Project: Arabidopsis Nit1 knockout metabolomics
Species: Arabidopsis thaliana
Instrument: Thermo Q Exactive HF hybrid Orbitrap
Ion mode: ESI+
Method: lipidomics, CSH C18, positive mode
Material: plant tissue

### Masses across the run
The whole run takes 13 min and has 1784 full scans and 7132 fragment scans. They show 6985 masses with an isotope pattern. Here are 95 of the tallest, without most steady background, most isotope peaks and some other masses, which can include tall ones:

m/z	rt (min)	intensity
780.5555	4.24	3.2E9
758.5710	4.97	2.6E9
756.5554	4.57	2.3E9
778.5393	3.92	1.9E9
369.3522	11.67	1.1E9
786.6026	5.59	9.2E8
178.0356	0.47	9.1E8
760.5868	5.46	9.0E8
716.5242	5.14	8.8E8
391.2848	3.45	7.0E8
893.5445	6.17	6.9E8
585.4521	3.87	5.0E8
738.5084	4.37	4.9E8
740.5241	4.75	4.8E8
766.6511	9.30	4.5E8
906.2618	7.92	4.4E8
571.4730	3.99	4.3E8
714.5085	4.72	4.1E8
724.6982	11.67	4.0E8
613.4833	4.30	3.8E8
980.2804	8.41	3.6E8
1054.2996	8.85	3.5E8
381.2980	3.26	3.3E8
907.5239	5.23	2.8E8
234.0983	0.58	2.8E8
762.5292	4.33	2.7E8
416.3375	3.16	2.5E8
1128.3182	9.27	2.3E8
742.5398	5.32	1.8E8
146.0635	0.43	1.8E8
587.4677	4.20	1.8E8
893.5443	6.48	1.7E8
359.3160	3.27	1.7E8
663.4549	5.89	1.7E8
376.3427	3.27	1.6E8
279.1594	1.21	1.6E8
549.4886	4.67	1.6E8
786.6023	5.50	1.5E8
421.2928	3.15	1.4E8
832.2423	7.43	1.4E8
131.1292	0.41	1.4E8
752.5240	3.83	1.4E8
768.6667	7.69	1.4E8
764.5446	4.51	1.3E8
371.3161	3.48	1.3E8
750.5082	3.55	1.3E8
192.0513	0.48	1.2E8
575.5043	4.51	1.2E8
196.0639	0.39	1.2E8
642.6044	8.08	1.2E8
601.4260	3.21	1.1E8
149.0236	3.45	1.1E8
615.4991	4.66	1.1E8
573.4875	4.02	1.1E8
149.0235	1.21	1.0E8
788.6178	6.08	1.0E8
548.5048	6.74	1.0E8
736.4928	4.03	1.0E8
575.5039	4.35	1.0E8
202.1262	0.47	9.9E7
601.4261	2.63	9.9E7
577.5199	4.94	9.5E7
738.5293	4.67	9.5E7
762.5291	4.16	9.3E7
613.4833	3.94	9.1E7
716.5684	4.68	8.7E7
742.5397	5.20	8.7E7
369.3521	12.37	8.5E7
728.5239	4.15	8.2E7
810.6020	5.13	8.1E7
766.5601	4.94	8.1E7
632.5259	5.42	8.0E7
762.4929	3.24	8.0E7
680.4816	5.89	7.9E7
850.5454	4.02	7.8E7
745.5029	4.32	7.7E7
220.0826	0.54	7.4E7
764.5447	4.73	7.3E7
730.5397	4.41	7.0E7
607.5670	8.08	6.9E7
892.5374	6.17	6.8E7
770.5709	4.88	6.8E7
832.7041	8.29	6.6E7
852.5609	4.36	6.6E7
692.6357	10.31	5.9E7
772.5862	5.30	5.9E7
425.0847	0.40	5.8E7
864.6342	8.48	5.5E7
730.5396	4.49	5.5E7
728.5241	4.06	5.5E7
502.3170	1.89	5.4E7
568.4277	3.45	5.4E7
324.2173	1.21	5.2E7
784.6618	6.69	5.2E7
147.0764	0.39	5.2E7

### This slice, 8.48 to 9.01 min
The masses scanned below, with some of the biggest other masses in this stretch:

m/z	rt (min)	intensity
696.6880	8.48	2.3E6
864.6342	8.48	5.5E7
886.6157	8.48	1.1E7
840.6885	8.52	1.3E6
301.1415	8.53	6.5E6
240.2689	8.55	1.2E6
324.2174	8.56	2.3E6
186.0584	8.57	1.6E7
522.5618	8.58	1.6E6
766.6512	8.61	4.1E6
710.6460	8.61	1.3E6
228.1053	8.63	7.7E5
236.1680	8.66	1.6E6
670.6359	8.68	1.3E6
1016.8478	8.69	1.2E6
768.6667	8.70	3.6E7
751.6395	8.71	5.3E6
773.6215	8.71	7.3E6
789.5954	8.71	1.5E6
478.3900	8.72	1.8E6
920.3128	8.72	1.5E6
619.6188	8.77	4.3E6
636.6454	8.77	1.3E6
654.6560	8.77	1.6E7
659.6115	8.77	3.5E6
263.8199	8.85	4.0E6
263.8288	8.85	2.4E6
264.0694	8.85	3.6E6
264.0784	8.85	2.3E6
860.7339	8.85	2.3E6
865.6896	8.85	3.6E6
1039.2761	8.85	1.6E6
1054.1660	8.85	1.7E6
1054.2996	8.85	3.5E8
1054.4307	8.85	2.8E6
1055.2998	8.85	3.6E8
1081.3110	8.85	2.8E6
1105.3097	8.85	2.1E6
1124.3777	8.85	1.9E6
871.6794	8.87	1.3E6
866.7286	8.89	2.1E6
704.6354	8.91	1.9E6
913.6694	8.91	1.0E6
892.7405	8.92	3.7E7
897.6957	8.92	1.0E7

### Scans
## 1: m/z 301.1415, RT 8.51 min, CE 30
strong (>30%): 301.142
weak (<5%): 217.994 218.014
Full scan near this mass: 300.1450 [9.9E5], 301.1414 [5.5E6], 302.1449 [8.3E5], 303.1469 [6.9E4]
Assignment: Ion formula probably C16H22NaO4+. A better scan would help confirm this.

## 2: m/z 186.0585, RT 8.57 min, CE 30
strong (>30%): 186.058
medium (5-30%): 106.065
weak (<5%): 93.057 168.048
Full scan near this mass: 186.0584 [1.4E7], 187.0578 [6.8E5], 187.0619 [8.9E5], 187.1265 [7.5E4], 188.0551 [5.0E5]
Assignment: Ion formula probably C8H12NO2S+. This spectrum alone may not be enough to confirm it.
Peak assignments:
m/z 186.058 precursor
m/z 168.048 C8H10NOS+
m/z 106.065 C7H8N+
m/z 93.057 C6H7N+•

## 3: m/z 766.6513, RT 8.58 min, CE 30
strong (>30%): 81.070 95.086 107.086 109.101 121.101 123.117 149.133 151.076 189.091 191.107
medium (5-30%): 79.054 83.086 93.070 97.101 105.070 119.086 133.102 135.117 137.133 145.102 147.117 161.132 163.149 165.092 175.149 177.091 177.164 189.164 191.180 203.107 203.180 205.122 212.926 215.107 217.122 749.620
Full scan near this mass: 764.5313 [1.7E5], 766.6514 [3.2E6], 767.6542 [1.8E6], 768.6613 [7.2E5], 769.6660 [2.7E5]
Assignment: Tentatively Plastoquinone, CC(C)=CCCC(C)=CCCC(C)=CCCC(C)=CCCC(C)=CCCC(C)=CCCC(C)=CCCC(C)=CCCC(C)=CCC1=CC(=O)C(C)=C(C)C1=O (C53H80O2, [M+NH4]+).
Ranked candidates for C53H80O2 [M+NH4]+:
Plastoquinone, CC(C)=CCCC(C)=CCCC(C)=CCCC(C)=CCCC(C)=CCCC(C)=CCCC(C)=CCCC(C)=CCCC(C)=CCC1=CC(=O)C(C)=C(C)C1=O, p=0.67
none of these, p=0.33
Peak assignments:
m/z 217.122 C14H17O2+
m/z 215.107 C14H15O2+
m/z 205.122 C13H17O2+
m/z 203.180 C15H23+
m/z 203.107 C13H15O2+
m/z 191.180 C14H23+
m/z 191.107 C12H15O2+
m/z 189.164 C14H21+
m/z 189.091 C12H13O2+
m/z 177.164 C13H21+
m/z 177.091 C11H13O2+
m/z 175.149 C13H19+
m/z 165.092 C10H13O2+
m/z 163.149 C12H19+
m/z 161.132 C12H17+
m/z 151.076 C9H11O2+
m/z 149.133 C11H17+
m/z 147.117 C11H15+
m/z 145.102 C11H13+
m/z 137.133 C10H17+
m/z 135.117 C10H15+
m/z 133.102 C10H13+
m/z 123.117 C9H15+
m/z 121.101 C9H13+
m/z 119.086 C9H11+
m/z 109.101 C8H13+
m/z 107.086 C8H11+
m/z 105.070 C8H9+
m/z 97.101 C7H13+
m/z 95.086 C7H11+
m/z 93.070 C7H9+
m/z 83.086 C6H11+
m/z 81.070 C6H9+
m/z 79.054 C6H7+

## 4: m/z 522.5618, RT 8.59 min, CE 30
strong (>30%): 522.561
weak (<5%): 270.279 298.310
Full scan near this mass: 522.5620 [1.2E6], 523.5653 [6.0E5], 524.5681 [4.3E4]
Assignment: C35H72NO+; most likely C35H71NO as [M+H]+. No structure assigned. A better scan would help confirm this.
Ranked candidates for C35H71NO [M+H]+:
N-octadecylheptadecanamide, CCCCCCCCCCCCCCCCCCNC(=O)CCCCCCCCCCCCCCCC, p=0.19
N-hexadecylnonadecanamide, CCCCCCCCCCCCCCCCCCC(=O)NCCCCCCCCCCCCCCCC, p=0.05
N-hexadecyl-N-octadecylformamide, CCCCCCCCCCCCCCCCCCN(C=O)CCCCCCCCCCCCCCCC, p=0.05
none of these, p=0.71
Peak assignments:
m/z 522.561 precursor
m/z 298.310 C19H40NO+
m/z 270.279 C17H36NO+

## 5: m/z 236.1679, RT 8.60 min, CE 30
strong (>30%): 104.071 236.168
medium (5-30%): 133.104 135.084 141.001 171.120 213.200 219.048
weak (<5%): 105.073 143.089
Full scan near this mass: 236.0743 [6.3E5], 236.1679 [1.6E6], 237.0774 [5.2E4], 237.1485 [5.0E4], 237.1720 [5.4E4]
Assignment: Formula candidates: C11H26NO2S+ 0.55. If C11H26NO2S+: fragments: 171.120 C10H19S+, 135.084 C6H15OS+, 133.104 C7H17S+, 104.071 C4H10NO2+. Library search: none.

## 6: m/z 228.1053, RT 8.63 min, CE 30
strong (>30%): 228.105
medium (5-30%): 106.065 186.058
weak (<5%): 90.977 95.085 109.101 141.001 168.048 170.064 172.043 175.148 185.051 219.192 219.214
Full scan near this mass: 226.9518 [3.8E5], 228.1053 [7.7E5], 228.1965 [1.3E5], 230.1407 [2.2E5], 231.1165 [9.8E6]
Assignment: Mass differences fit C3H6 to 186.058, C4H8 to 172.043. Formula candidates: C11H18NO2S+ 0.76. If right, neutral C11H17NO2S, [M+H]+. If C11H18NO2S+: assigned product ions: 186.058 C8H12NO2S+, 172.043 C7H10NO2S+, 170.064 C8H12NOS+, 168.048 C8H10NOS+, 141.001 C6H5O2S+, 109.101 C8H13+, 106.065 C7H8N+, 95.085 C7H11+. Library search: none.

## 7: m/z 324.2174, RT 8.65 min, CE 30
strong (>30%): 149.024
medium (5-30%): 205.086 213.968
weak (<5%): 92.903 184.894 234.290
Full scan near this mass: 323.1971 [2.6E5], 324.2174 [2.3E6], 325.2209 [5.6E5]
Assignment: Ion formula probably C18H30NO4+. Likely class: Benzene and substituted derivatives.
Peak assignments:
m/z 149.024 C8H5O3+

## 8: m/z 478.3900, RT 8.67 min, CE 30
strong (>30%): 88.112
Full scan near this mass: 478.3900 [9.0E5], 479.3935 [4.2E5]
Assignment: Ion formula probably C29H52NO4+. Likely class: Steroids and steroid derivatives.
Peak assignments:
m/z 88.112 C5H14N+

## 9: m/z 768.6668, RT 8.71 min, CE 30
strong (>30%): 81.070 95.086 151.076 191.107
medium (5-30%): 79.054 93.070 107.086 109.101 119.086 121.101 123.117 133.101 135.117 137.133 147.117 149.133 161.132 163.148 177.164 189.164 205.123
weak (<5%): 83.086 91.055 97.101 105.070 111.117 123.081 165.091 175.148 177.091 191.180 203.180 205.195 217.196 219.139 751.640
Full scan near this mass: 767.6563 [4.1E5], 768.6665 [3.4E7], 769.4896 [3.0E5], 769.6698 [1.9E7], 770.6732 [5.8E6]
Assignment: C53H86NO2+; most likely C53H82O2 as [M+NH4]+. No structure assigned. Likely class: Prenol lipids.
Ranked candidates for C53H82O2 [M+NH4]+:
plastochromanol 8, CC(C)=CCCC(C)=CCCC(C)=CCCC(C)=CCCC(C)=CCCC(C)=CCCC(C)=CCCC(C)=CCCC1(C)CCc2cc(O)c(C)c(C)c2O1, p=0.25
plastoquinol-9, CC(C)=CCCC(C)=CCCC(C)=CCCC(C)=CCCC(C)=CCCC(C)=CCCC(C)=CCCC(C)=CCCC(C)=CCc1cc(O)c(C)c(C)c1O, p=0.22
none of these, p=0.53
Peak assignments:
m/z 219.139 C14H19O2+
m/z 205.123 C13H17O2+
m/z 203.180 C15H23+
m/z 191.180 C14H23+
m/z 191.107 C12H15O2+
m/z 189.164 C14H21+
m/z 177.164 C13H21+
m/z 175.148 C13H19+
m/z 163.148 C12H19+
m/z 161.132 C12H17+
m/z 151.076 C9H11O2+
m/z 149.133 C11H17+
m/z 147.117 C11H15+
m/z 137.133 C10H17+
m/z 135.117 C10H15+
m/z 133.101 C10H13+
m/z 123.117 C9H15+
m/z 121.101 C9H13+
m/z 119.086 C9H11+
m/z 109.101 C8H13+
m/z 107.086 C8H11+
m/z 105.070 C8H9+
m/z 95.086 C7H11+
m/z 93.070 C7H9+
m/z 83.086 C6H11+
m/z 81.070 C6H9+
m/z 79.054 C6H7+

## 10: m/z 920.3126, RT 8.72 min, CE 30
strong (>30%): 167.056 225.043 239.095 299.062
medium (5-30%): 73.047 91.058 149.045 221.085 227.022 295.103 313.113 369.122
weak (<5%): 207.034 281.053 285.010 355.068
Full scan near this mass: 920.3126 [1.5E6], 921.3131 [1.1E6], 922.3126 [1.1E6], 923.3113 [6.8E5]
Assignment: Reads as siloxane background ion.

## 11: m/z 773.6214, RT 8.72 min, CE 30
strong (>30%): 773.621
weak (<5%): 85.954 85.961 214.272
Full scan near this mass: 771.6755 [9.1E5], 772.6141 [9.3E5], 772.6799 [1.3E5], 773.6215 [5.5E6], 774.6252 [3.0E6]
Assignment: Comes out with scan 9, and together they fit one molecule, C53H82O2, as [M+NH4]+ there and [M+Na]+ here. The ion is then C53H82NaO2+.

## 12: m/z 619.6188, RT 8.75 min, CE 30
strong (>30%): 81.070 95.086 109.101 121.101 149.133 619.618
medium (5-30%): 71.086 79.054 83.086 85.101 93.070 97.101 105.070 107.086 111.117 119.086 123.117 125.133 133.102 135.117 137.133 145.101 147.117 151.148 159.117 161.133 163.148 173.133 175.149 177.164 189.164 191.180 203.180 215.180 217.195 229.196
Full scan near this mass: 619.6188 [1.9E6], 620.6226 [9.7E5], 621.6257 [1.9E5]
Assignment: Formula candidates: C45H79+ 0.51. If right, neutral C45H78, [M+H]+. If C45H79+: peaks explained: 229.196 C17H25+, 217.195 C16H25+, 215.180 C16H23+, 203.180 C15H23+, 191.180 C14H23+, 189.164 C14H21+, 177.164 C13H21+, 175.149 C13H19+, 173.133 C13H17+, 163.148 C12H19+, 161.133 C12H17+, 159.117 C12H15+, 151.148 C11H19+, 149.133 C11H17+, 147.117 C11H15+, 145.101 C11H13+, 137.133 C10H17+, 135.117 C10H15+, 133.102 C10H13+, 125.133 C9H17+, 123.117 C9H15+, 121.101 C9H13+, 119.086 C9H11+, 111.117 C8H15+, 109.101 C8H13+, 107.086 C8H11+, 105.070 C8H9+, 97.101 C7H13+, 95.086 C7H11+, 93.070 C7H9+, 85.101 C6H13+, 83.086 C6H11+, 81.070 C6H9+, 79.054 C6H7+, 71.086 C5H11+. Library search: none.

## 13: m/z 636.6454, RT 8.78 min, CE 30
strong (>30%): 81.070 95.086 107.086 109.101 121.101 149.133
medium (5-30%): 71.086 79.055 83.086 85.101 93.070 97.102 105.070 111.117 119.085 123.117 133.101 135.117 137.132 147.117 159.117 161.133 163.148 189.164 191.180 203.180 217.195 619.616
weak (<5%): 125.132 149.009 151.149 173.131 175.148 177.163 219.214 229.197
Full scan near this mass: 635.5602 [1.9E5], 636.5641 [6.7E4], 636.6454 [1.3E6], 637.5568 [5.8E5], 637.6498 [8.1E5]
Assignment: Ion formula probably C45H82N+. Another ion of the same compound would help confirm this.
Peak assignments:
m/z 217.195 C16H25+
m/z 203.180 C15H23+
m/z 191.180 C14H23+
m/z 189.164 C14H21+
m/z 177.163 C13H21+
m/z 163.148 C12H19+
m/z 161.133 C12H17+
m/z 159.117 C12H15+
m/z 149.133 C11H17+
m/z 147.117 C11H15+
m/z 137.132 C10H17+
m/z 135.117 C10H15+
m/z 133.101 C10H13+
m/z 125.132 C9H17+
m/z 123.117 C9H15+
m/z 121.101 C9H13+
m/z 119.085 C9H11+
m/z 111.117 C8H15+
m/z 109.101 C8H13+
m/z 107.086 C8H11+
m/z 105.070 C8H9+
m/z 97.102 C7H13+
m/z 95.086 C7H11+
m/z 93.070 C7H9+
m/z 85.101 C6H13+
m/z 83.086 C6H11+
m/z 81.070 C6H9+
m/z 79.055 C6H7+
m/z 71.086 C5H11+

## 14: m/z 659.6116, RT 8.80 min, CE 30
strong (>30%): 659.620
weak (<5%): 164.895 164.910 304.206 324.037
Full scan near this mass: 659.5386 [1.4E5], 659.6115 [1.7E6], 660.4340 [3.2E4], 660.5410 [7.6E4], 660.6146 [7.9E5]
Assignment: Reads as inorganic or metal-containing ion.

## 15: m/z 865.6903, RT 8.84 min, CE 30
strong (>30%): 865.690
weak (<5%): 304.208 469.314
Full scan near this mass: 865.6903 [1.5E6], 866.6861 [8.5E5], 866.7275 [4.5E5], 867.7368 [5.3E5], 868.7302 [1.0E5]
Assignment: [M+Na]+ of C53H94O7; probably CCCCCCCCCCCCCCCCCC(=O)OCC1OC(OC2CCC3(C)C(=CCC4C3CCC3(C)C(C(C)CCC(CC)C(C)C)CCC43)C2)C(O)C(O)C1O or a near isomer. Another ion of the same compound would help confirm this.
Peak assignments:
m/z 865.690 precursor
m/z 469.314 C24H46NaO7+

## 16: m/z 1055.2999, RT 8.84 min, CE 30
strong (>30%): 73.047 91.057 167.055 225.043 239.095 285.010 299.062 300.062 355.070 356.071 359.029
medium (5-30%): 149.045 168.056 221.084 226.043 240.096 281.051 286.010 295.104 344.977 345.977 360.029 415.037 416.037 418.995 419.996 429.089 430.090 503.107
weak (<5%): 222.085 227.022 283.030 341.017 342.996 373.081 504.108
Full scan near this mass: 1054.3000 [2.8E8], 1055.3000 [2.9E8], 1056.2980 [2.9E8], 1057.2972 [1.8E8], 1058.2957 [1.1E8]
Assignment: Reads as siloxane background ion.

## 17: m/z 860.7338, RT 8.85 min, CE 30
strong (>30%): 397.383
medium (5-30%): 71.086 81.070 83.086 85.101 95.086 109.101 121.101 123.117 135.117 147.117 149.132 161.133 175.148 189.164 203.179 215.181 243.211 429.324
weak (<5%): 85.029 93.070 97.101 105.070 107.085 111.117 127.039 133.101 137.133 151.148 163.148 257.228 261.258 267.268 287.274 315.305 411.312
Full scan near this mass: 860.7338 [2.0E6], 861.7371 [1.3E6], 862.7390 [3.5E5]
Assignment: Elutes with scan 15, and the two masses fit one molecule, C53H94O7, as [M+Na]+ there and [M+NH4]+ here. [M+NH4]+ of C53H94O7: CCCCCCCCCCCCCCCCCC(=O)OCC1OC(OC2CCC3(C)C(=CCC4C3CCC3(C)C(C(C)CCC(CC)C(C)C)CCC43)C2)C(O)C(O)C1O, or an isomer much like it. Likely class: Steroids and steroid derivatives.
Peak assignments:
m/z 411.312 C24H43O5+
m/z 397.383 C29H49+
m/z 243.211 C18H27+
m/z 203.179 C15H23+
m/z 189.164 C14H21+
m/z 175.148 C13H19+
m/z 161.133 C12H17+
m/z 149.132 C11H17+
m/z 147.117 C11H15+
m/z 135.117 C10H15+
m/z 133.101 C10H13+
m/z 123.117 C9H15+
m/z 121.101 C9H13+
m/z 109.101 C8H13+
m/z 97.101 C7H13+
m/z 95.086 C7H11+
m/z 85.101 C6H13+
m/z 83.086 C6H11+
m/z 81.070 C6H9+
m/z 71.086 C5H11+

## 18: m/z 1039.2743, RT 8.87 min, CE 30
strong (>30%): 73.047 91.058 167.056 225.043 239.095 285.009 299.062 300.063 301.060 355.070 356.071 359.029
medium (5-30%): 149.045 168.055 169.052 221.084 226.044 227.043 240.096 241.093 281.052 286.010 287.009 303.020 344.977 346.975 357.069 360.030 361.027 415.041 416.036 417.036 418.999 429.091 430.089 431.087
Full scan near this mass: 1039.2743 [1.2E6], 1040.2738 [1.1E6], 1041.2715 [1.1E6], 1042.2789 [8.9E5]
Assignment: Reads as siloxane background ion.

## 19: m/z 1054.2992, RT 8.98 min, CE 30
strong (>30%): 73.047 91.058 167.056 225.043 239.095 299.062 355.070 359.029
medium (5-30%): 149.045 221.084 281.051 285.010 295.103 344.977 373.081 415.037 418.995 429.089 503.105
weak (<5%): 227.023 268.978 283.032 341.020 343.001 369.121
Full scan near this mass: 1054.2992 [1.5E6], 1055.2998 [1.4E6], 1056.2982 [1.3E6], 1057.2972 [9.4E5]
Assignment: Reads as siloxane background ion.

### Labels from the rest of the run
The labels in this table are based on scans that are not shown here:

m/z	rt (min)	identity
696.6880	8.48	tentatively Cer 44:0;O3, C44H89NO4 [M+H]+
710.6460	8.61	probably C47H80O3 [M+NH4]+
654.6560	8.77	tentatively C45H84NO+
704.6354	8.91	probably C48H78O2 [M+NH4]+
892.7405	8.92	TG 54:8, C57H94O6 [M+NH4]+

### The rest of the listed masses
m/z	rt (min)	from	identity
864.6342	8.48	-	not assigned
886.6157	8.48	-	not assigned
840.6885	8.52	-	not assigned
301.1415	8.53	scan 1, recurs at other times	tentatively C16H22NaO4+ (perhaps background, or a peak's tail)
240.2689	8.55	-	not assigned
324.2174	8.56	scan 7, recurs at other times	tentatively C18H30NO4+ (perhaps background, or a peak's tail)
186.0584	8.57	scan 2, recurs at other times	tentatively C8H12NO2S+ (perhaps background, or a peak's tail)
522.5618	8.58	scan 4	probably C35H71NO [M+H]+
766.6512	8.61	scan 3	tentatively Plastoquinone, C53H80O2 [M+NH4]+
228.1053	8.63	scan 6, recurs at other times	not assigned (perhaps background, or a peak's tail)
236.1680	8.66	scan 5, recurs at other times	not assigned (perhaps background, or a peak's tail)
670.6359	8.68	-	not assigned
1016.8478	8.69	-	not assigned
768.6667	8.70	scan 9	probably C53H82O2 [M+NH4]+
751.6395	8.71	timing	probably [M+H]+ of the molecule that gives 768.6667 (C53H82O2)
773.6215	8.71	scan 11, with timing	probably [M+Na]+ of the molecule that gives 768.6667 (C53H82O2)
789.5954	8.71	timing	probably [M+K]+ of the molecule that gives 768.6667 (C53H82O2)
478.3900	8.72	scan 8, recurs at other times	tentatively C29H52NO4+ (perhaps background, or a peak's tail)
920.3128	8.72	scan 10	probably a siloxane background ion
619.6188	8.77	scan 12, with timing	probably [M+H-H2O]+ of the molecule that gives 654.6560 (tentatively C45H80O)
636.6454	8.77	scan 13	tentatively C45H82N+
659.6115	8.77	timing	probably [M+Na]+ of the molecule that gives 654.6560 (tentatively C45H80O)
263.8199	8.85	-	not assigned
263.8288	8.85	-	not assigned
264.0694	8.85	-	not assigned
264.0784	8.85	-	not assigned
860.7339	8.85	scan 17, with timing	probably [M+NH4]+ of the molecule that gives 865.6896 (C53H94O7)
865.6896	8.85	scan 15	likely CCCCCCCCCCCCCCCCCC(=O)OCC1OC(OC2CCC3(C)C(=CCC4C3CCC3(C)C(C(C)CCC(CC)C(C)C)CCC43)C2)C(O)C(O)C1O or an isomer, C53H94O7 [M+Na]+
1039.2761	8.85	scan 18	probably a siloxane background ion
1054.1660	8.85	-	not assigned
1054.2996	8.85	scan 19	probably a siloxane background ion
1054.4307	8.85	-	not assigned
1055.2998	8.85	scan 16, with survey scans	probably an isotope peak of 1054.2996
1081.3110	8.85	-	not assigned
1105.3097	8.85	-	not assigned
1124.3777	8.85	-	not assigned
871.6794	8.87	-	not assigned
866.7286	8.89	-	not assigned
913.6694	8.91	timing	probably [M+K]+ of the molecule that gives 892.7405 (TG 54:8)
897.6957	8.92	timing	probably [M+Na]+ of the molecule that gives 892.7405 (TG 54:8)

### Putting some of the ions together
- At 8.70 min, 4 masses probably come from one molecule, C53H82O2: 768.6667 [M+NH4]+, 751.6395 [M+H]+, 773.6215 [M+Na]+ and 789.5954 [M+K]+.
- At 8.77 min, 3 masses probably come from one molecule, C45H80O: 654.6560 [M+NH4]+, 659.6115 [M+Na]+ and 619.6188 [M+H-H2O]+.
- At 8.85 min, 2 masses probably come from one molecule, likely CCCCCCCCCCCCCCCCCC(=O)OCC1OC(OC2CCC3(C)C(=CCC4C3CCC3(C)C(C(C)CCC(CC)C(C)C)CCC43)C2)C(O)C(O)C1O or an isomer (C53H94O7): 865.6896 [M+Na]+ and 860.7339 [M+NH4]+.
- At 8.92 min, 3 masses probably come from one molecule, TG 54:8 (C57H94O6): 892.7405 [M+NH4]+, 897.6957 [M+Na]+ and 913.6694 [M+K]+.